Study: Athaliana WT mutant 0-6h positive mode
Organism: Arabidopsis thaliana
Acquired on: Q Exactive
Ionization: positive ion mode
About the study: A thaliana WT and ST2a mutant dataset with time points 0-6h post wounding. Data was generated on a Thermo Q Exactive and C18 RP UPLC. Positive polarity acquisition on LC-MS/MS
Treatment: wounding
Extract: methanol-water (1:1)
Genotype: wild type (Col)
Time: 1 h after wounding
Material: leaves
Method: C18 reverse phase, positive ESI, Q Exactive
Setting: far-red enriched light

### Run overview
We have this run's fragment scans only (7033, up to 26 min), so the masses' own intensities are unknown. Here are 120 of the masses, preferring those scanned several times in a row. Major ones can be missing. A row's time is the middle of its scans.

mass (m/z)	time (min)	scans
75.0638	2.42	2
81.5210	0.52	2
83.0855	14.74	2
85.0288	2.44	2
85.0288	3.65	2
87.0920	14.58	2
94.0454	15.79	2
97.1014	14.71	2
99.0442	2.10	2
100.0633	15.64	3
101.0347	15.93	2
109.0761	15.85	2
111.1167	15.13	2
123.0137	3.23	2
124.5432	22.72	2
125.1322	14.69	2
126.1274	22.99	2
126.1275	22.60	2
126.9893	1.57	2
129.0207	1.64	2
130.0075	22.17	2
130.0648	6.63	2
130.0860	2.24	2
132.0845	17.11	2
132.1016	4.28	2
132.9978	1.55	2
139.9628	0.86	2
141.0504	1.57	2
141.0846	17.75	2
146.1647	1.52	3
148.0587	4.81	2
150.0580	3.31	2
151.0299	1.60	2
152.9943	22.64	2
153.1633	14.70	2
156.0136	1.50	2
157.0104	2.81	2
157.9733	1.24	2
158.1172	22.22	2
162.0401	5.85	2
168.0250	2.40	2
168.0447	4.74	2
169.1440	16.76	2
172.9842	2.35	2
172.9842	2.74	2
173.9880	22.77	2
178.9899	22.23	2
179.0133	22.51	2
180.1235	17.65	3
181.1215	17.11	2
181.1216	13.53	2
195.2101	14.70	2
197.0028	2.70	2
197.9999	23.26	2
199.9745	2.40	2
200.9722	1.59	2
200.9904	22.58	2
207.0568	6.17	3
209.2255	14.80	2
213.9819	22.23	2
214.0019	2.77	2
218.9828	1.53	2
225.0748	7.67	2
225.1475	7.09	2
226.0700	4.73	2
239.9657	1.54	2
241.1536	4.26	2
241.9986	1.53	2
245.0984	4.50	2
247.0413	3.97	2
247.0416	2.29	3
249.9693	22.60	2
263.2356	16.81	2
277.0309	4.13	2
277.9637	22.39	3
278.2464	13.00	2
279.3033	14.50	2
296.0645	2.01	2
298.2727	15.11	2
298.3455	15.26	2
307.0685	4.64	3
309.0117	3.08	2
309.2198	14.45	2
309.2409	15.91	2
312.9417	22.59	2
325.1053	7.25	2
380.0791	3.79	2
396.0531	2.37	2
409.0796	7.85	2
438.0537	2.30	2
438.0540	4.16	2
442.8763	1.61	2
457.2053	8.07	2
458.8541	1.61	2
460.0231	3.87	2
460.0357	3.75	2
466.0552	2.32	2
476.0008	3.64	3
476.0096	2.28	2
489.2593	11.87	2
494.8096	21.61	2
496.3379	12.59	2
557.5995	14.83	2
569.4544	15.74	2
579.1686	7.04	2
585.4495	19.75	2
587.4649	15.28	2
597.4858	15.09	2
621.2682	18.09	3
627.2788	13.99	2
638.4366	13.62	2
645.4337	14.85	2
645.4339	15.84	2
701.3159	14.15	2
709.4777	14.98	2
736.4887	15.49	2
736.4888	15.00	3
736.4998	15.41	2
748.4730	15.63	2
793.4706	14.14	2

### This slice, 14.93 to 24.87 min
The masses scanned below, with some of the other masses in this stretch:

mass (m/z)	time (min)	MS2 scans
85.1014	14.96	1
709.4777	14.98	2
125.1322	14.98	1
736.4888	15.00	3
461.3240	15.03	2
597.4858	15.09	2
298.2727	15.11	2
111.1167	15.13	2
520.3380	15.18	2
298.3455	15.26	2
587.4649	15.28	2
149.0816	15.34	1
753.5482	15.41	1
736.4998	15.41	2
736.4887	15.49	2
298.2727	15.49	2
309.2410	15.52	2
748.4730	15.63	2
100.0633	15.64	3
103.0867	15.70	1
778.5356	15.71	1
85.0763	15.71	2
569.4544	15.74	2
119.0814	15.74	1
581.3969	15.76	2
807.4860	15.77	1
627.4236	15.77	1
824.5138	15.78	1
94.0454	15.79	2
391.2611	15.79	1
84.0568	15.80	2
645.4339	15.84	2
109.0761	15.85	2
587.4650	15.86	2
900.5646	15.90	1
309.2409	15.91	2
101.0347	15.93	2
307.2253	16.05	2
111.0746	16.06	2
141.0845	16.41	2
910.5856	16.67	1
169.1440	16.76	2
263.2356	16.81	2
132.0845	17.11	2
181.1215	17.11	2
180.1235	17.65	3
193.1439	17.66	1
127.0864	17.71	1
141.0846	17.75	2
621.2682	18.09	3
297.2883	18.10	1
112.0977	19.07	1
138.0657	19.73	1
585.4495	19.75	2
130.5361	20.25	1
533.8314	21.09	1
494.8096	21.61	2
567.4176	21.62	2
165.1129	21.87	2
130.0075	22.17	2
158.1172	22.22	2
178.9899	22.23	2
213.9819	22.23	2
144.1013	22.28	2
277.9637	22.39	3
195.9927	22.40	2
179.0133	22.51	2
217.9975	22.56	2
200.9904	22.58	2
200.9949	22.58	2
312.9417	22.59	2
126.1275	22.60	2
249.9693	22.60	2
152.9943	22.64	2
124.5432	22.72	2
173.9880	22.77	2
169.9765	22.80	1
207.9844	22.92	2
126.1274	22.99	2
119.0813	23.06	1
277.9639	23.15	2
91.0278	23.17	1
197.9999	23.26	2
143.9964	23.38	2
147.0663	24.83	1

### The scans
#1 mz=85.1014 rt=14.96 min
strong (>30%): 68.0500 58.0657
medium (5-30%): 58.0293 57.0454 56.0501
No confident match or formula.

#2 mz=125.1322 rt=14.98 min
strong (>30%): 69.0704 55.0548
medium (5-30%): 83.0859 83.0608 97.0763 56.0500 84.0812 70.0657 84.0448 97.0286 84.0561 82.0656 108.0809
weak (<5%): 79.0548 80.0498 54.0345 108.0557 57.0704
Mass differences fit C3H6 to 83.0859, C4H8 to 69.0704. Fragments with one fitting formula: 83.0859 C6H11+, 69.0704 C5H9+, 55.0548 C4H7+.

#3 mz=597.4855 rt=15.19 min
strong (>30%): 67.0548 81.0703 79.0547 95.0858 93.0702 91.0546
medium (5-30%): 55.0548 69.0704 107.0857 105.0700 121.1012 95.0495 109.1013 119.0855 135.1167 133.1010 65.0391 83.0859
Best ion formula, uncertain: C39H65O4+.
Fragment ions:
55.0548 = C4H7+
65.0391 = C5H5+
67.0548 = C5H7+
69.0704 = C5H9+
79.0547 = C6H7+
81.0703 = C6H9+
83.0859 = C6H11+
91.0546 = C7H7+
93.0702 = C7H9+
95.0495 = C6H7O+
95.0858 = C7H11+
105.0700 = C8H9+
107.0857 = C8H11+
109.1013 = C8H13+
119.0855 = C9H11+
121.1012 = C9H13+
133.1010 = C10H13+
135.1167 = C10H15+

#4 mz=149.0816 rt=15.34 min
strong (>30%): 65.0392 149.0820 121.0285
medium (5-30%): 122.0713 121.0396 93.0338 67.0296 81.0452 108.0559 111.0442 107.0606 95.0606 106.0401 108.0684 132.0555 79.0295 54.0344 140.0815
Likely formula C7H8N4 ([M+H]+, ion C7H9N4+). (p = 0.84).
Fragment ions:
54.0344 = C3H4N+ (C4H5N3 lost)
65.0392 = C5H5+ (C2H4N4 lost)
67.0296 = C3H3N2+ (C4H6N2 lost)
79.0295 = C4H3N2+ (C3H6N2 lost)
81.0452 = C4H5N2+ (C3H4N2 lost)
95.0606 = C5H7N2+ (C2H2N2 lost)
106.0401 = C5H4N3+ (C2H5N lost)
107.0606 = C6H7N2+ (CH2N2 lost)
108.0559 = C5H6N3+ (C2H3N lost)
122.0713 = C6H8N3+ (HCN lost)
132.0555 = C7H6N3+ (NH3 lost)
149.0820 = precursor
Chance of each structure for C7H8N4 [M+H]+:
5,7-dimethyl-[1,2,4]triazolo[1,5-a]pyrimidine, Cc1cc(C)n2ncnc2n1 (10%)
(4,6-Dimethylpyrimidin-2-yl)cyanamide, Cc1cc(C)nc(NC#N)n1 (6%)
5,7-Dimethyl-[1,2,4]triazolo[4,3-a]pyrimidine, Cc1cc(C)n2cnnc2n1 (4%)
none of these (80%)

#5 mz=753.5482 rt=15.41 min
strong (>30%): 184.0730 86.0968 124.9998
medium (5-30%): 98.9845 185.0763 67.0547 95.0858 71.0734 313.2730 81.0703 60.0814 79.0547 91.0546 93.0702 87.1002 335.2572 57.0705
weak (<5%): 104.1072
Fragments with one fitting formula: 95.0858 C7H11+, 93.0702 C7H9+, 91.0546 C7H7+, 86.0968 C5H12N+, 81.0703 C6H9+, 79.0547 C6H7+, 67.0547 C5H7+, 60.0814 C3H10N+, 57.0705 C4H9+.

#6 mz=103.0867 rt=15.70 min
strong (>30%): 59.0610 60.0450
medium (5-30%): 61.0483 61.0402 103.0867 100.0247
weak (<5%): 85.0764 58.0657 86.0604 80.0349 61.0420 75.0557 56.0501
Likely formula C4H10N2O ([M+H]+, ion C4H11N2O+). (p = 0.90).
Fragment ions:
58.0657 = C3H8N+ (CH3NO lost)
59.0610 = C2H7N2+ (C2H4O lost)
60.0450 = C2H6NO+ (C2H5N lost)
85.0764 = C4H9N2+ (H2O lost)
103.0867 = precursor
Chance of each structure for C4H10N2O [M+H]+:
2,5-dimethyl-1,3,4-oxadiazolidine, CC1NNC(C)O1 (9%)
3,5-dimethyl-1,2,4-oxadiazolidine, CC1NOC(C)N1 (3%)
none of these (88%)

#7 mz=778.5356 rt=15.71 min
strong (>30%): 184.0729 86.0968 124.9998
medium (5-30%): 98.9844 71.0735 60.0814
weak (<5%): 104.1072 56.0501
Best ion formula, uncertain: C42H78NNaO8P+. Another ion of the same compound would help confirm this. (p = 0.82).
Fragment ions:
60.0814 = C3H10N+
86.0968 = C5H12N+

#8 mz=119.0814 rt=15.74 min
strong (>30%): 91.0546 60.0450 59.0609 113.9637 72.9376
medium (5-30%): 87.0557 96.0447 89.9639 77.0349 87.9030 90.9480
Best ion formula, uncertain: C4H11N2O2+. The call may need more than this one scan.

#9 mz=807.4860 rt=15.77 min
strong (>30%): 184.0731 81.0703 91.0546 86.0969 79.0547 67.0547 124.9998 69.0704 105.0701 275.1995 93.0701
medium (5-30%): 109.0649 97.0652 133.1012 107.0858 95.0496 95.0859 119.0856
Fragments with one fitting formula: 133.1012 C10H13+, 119.0856 C9H11+, 109.0649 C7H9O+, 107.0858 C8H11+, 105.0701 C8H9+, 97.0652 C6H9O+, 95.0859 C7H11+, 95.0496 C6H7O+, 93.0701 C7H9+, 91.0546 C7H7+, 86.0969 C5H12N+, 81.0703 C6H9+, 79.0547 C6H7+, 69.0704 C5H9+, 67.0547 C5H7+. Often a marker: 91.0546 (benzyl or tropylium); isomers are possible.

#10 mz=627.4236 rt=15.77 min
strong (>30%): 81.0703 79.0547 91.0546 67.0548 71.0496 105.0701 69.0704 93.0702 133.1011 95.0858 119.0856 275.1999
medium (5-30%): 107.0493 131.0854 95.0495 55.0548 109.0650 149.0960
Best ion formula, uncertain: C38H59O7+. Another ion of the same compound would help confirm this. (p = 0.90).
Fragment ions:
55.0548 = C4H7+
67.0548 = C5H7+
69.0704 = C5H9+
71.0496 = C4H7O+
79.0547 = C6H7+
81.0703 = C6H9+
91.0546 = C7H7+
93.0702 = C7H9+
95.0495 = C6H7O+
95.0858 = C7H11+
105.0701 = C8H9+
107.0493 = C7H7O+
109.0650 = C7H9O+
119.0856 = C9H11+
131.0854 = C10H11+
133.1011 = C10H13+
149.0960 = C10H13O+
275.1999 = C18H27O2+

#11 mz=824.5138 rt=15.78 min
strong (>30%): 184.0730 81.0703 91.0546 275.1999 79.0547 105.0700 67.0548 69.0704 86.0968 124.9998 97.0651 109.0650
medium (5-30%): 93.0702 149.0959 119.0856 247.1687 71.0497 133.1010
Fragments with one fitting formula: 133.1010 C10H13+, 119.0856 C9H11+, 109.0650 C7H9O+, 105.0700 C8H9+, 97.0651 C6H9O+, 93.0702 C7H9+, 91.0546 C7H7+, 86.0968 C5H12N+, 81.0703 C6H9+, 79.0547 C6H7+, 71.0497 C4H7O+, 69.0704 C5H9+, 67.0548 C5H7+. Often a marker: 91.0546 (benzyl or tropylium); isomers are possible.

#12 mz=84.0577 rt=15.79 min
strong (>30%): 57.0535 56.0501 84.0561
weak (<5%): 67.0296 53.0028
Likely formula C3H5N3 ([M+H]+, ion C3H6N3+).

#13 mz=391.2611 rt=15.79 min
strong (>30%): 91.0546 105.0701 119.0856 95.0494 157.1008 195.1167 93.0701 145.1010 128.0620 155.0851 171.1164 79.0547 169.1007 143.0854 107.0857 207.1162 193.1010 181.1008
Best ion formula, uncertain: C27H35O2+. Another ion of the same compound would help confirm this. (p = 0.90).
Fragment ions:
79.0547 = C6H7+
91.0546 = C7H7+
93.0701 = C7H9+
95.0494 = C6H7O+
105.0701 = C8H9+
107.0857 = C8H11+
119.0856 = C9H11+
128.0620 = C10H8+•
143.0854 = C11H11+
145.1010 = C11H13+
155.0851 = C12H11+
157.1008 = C12H13+
169.1007 = C13H13+
171.1164 = C13H15+
181.1008 = C14H13+
193.1010 = C15H13+
195.1167 = C15H15+
207.1162 = C16H15+

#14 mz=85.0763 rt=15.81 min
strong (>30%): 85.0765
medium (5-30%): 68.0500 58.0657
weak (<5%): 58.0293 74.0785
Likely formula C4H8N2 ([M+H]+, ion C4H9N2+). (p = 0.84).
Fragment ions:
58.0657 = C3H8N+ (HCN lost)
68.0500 = C4H6N+ (NH3 lost)
85.0765 = precursor

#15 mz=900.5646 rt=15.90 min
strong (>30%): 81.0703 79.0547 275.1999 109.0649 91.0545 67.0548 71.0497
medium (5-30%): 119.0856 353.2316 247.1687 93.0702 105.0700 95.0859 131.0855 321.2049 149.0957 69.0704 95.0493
Fragments with one fitting formula: 131.0855 C10H11+, 119.0856 C9H11+, 109.0649 C7H9O+, 105.0700 C8H9+, 95.0859 C7H11+, 95.0493 C6H7O+, 93.0702 C7H9+, 91.0545 C7H7+, 81.0703 C6H9+, 79.0547 C6H7+, 71.0497 C4H7O+, 69.0704 C5H9+, 67.0548 C5H7+. Often a marker: 91.0545 (benzyl or tropylium); isomers are possible.

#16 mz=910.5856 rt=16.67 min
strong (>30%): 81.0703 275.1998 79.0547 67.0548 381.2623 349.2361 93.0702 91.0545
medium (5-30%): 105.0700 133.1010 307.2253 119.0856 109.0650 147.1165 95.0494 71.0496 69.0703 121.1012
Best ion formula, uncertain: C49H84NO14+. (p = 0.50).
Fragment ions:
67.0548 = C5H7+
69.0703 = C5H9+
71.0496 = C4H7O+
79.0547 = C6H7+
81.0703 = C6H9+
91.0545 = C7H7+
93.0702 = C7H9+
95.0494 = C6H7O+
105.0700 = C8H9+
109.0650 = C7H9O+
119.0856 = C9H11+
121.1012 = C9H13+
133.1010 = C10H13+
147.1165 = C11H15+

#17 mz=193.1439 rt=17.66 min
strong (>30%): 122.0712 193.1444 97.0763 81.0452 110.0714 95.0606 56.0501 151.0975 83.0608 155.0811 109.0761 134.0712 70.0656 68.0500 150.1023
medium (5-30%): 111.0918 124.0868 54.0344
Best ion formula, uncertain: C10H17N4+. The call may need more than this one scan. (p = 0.65).
Fragment ions:
54.0344 = C3H4N+
56.0501 = C3H6N+
68.0500 = C4H6N+
70.0656 = C4H8N+
81.0452 = C4H5N2+
83.0608 = C4H7N2+
95.0606 = C5H7N2+ (C5H10N2 lost)
97.0763 = C5H9N2+ (C5H8N2 lost)
109.0761 = C6H9N2+ (C4H8N2 lost)
110.0714 = C5H8N3+ (C5H9N lost)
111.0918 = C6H11N2+ (C4H6N2 lost)
122.0712 = C6H8N3+ (C4H9N lost)
124.0868 = C6H10N3+ (C4H7N lost)
134.0712 = C7H8N3+ (C3H9N lost)
150.1023 = C8H12N3+ (C2H5N lost)
151.0975 = C7H11N4+ (C3H6 lost)
193.1444 = precursor

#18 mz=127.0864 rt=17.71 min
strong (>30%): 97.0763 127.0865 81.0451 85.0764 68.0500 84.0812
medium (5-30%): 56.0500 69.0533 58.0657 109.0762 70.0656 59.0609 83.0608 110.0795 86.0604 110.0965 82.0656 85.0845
Likely formula C6H10N2O ([M+H]+, ion C6H11N2O+). (p = 0.82).
Fragment ions:
56.0500 = C3H6N+ (C3H5NO lost)
58.0657 = C3H8N+ (C3H3NO lost)
59.0609 = C2H7N2+ (C4H4O lost)
68.0500 = C4H6N+ (C2H5NO lost)
70.0656 = C4H8N+ (C2H3NO lost)
81.0451 = C4H5N2+ (C2H6O lost)
82.0656 = C5H8N+ (CH3NO lost)
83.0608 = C4H7N2+ (C2H4O lost)
84.0812 = C5H10N+ (HNCO lost)
85.0764 = C4H9N2+ (C2H2O lost)
86.0604 = C4H8NO+ (C2H3N lost)
97.0763 = C5H9N2+ (CH2O lost)
109.0762 = C6H9N2+ (H2O lost)
127.0865 = precursor

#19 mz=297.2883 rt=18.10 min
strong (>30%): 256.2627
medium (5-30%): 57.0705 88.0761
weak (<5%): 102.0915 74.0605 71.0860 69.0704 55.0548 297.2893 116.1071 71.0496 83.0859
Best ion formula, uncertain: C18H37N2O+.

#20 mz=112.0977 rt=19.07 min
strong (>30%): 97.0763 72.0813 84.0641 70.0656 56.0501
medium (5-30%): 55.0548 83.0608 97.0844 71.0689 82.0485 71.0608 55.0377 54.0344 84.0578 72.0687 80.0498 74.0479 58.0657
No annotation.

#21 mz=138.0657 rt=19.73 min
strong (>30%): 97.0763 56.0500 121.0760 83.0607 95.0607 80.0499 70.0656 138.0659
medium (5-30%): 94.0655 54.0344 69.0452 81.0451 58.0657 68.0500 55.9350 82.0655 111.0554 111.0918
The ion is C6H8N3O+. (p = 1.00).
Fragment ions:
54.0344 = C3H4N+ (C3H4N2O lost)
56.0500 = C3H6N+ (C3H2N2O lost)
68.0500 = C4H6N+ (C2H2N2O lost)
69.0452 = C3H5N2+ (C3H3NO lost)
70.0656 = C4H8N+ (C2N2O lost)
80.0499 = C5H6N+ (CH2N2O lost)
81.0451 = C4H5N2+ (C2H3NO lost)
82.0655 = C5H8N+ (CN2O lost)
83.0607 = C4H7N2+ (C2HNO lost)
95.0607 = C5H7N2+ (HNCO lost)
111.0554 = C5H7N2O+ (HCN lost)
138.0659 = precursor

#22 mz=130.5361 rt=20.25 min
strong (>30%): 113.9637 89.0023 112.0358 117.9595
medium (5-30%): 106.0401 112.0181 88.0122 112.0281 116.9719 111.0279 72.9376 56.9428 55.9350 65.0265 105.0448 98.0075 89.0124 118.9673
No annotation.

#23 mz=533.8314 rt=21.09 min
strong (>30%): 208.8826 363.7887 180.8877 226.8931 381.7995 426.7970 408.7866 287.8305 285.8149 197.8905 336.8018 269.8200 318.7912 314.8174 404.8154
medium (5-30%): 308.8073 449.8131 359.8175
Reads as inorganic or metal-containing ion. (p = 0.80)

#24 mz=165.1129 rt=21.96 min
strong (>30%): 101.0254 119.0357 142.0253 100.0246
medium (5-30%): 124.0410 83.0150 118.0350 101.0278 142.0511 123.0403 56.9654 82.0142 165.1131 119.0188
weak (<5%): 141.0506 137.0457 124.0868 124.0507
The ion is C8H13N4+. This scan alone may not settle the call. Much of the strong signal is not assigned to this ion.

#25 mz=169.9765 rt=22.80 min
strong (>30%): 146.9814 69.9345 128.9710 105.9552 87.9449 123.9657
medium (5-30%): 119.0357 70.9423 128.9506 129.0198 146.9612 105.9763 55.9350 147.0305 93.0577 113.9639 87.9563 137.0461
Reads as inorganic or metal-containing ion. (p = 0.80)

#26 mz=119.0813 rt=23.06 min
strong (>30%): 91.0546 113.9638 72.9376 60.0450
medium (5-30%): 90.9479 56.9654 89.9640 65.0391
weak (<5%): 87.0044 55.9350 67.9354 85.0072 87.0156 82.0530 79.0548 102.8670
Best ion formula, uncertain: C4H11N2O2+. Much of the strong signal is not assigned to this ion.

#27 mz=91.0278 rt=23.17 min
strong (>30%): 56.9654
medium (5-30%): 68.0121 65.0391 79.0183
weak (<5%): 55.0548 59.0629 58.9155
No confident match or formula.

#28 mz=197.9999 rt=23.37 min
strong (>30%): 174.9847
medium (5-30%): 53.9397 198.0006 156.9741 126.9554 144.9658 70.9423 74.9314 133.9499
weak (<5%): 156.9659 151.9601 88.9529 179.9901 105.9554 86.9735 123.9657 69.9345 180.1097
Reads as inorganic or metal-containing ion. (p = 0.80)

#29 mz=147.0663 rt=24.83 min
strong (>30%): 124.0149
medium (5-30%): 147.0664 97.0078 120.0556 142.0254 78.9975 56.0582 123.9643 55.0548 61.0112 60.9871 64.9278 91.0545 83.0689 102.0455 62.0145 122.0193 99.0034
Best ion formula, uncertain: C7H7N4+. The call may need more than this one scan. Much of the strong signal is not assigned to this ion.

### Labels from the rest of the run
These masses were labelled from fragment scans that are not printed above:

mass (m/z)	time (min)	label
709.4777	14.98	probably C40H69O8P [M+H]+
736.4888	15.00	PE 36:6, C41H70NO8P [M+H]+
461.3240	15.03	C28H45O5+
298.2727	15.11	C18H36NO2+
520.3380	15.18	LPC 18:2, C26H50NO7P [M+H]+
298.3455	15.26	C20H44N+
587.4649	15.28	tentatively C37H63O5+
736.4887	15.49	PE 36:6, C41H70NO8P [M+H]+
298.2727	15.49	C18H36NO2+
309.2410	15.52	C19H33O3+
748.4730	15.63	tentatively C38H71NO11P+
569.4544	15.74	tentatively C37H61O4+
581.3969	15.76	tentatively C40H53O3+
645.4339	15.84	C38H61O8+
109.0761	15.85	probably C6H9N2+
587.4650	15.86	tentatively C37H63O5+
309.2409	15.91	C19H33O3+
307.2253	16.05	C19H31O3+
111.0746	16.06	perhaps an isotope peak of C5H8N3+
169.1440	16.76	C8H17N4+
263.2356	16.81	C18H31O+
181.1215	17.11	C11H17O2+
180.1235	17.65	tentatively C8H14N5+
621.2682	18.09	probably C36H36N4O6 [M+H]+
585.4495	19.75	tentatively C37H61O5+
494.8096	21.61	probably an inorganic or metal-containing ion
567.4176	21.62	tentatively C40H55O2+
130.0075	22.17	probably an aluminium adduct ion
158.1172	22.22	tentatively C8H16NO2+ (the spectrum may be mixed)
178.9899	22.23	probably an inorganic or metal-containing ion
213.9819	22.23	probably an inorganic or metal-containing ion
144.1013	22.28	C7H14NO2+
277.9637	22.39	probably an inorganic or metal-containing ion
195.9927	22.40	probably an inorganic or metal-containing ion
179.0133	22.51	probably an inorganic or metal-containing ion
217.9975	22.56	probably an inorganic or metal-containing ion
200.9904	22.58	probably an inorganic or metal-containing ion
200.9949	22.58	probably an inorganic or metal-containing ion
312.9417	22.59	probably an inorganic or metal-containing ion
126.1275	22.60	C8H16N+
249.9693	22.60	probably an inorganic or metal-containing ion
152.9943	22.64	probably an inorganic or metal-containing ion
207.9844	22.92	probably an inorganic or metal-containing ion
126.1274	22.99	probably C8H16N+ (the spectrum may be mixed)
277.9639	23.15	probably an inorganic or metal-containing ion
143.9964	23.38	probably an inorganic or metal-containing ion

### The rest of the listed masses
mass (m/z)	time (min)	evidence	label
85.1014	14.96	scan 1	not assigned
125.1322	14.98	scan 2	not assigned
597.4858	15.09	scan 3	tentatively C39H65O4+
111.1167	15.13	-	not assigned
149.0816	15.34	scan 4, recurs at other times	probably C7H8N4 [M+H]+ (perhaps background, or a peak's tail)
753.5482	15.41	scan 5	not assigned
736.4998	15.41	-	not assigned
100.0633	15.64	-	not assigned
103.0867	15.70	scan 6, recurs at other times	probably C4H10N2O [M+H]+ (perhaps background, or a peak's tail)
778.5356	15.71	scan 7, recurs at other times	tentatively C42H78NNaO8P+ (perhaps background, or a peak's tail)
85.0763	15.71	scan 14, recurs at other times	probably C4H8N2 [M+H]+ (perhaps background, or a peak's tail)
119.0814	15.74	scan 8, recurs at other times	tentatively C4H11N2O2+ (perhaps background, or a peak's tail)
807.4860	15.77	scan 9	not assigned
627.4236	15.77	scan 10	tentatively C38H59O7+
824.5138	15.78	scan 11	not assigned
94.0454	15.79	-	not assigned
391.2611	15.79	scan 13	tentatively C27H35O2+
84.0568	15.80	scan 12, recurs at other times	probably C3H5N3 [M+H]+ (perhaps background, or a peak's tail)
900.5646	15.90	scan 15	not assigned
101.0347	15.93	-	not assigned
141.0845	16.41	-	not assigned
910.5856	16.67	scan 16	tentatively C49H84NO14+
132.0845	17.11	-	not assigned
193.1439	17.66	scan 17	tentatively C10H17N4+
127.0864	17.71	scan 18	probably C6H10N2O [M+H]+
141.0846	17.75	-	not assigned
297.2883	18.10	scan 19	tentatively C18H37N2O+
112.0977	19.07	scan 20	not assigned
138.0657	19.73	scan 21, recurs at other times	C6H8N3O+ (perhaps background, or a peak's tail)
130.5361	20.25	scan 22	not assigned
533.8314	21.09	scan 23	probably an inorganic or metal-containing ion
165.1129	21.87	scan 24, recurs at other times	probably C8H13N4+ (the spectrum may be mixed) (perhaps background, or a peak's tail)
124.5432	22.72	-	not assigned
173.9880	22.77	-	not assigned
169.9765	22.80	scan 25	probably an inorganic or metal-containing ion
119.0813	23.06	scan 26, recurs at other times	tentatively C4H11N2O2+ (the spectrum may be mixed) (perhaps background, or a peak's tail)
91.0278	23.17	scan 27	not assigned
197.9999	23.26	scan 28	probably an inorganic or metal-containing ion
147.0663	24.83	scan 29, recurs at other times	tentatively C7H7N4+ (the spectrum may be mixed) (perhaps background, or a peak's tail)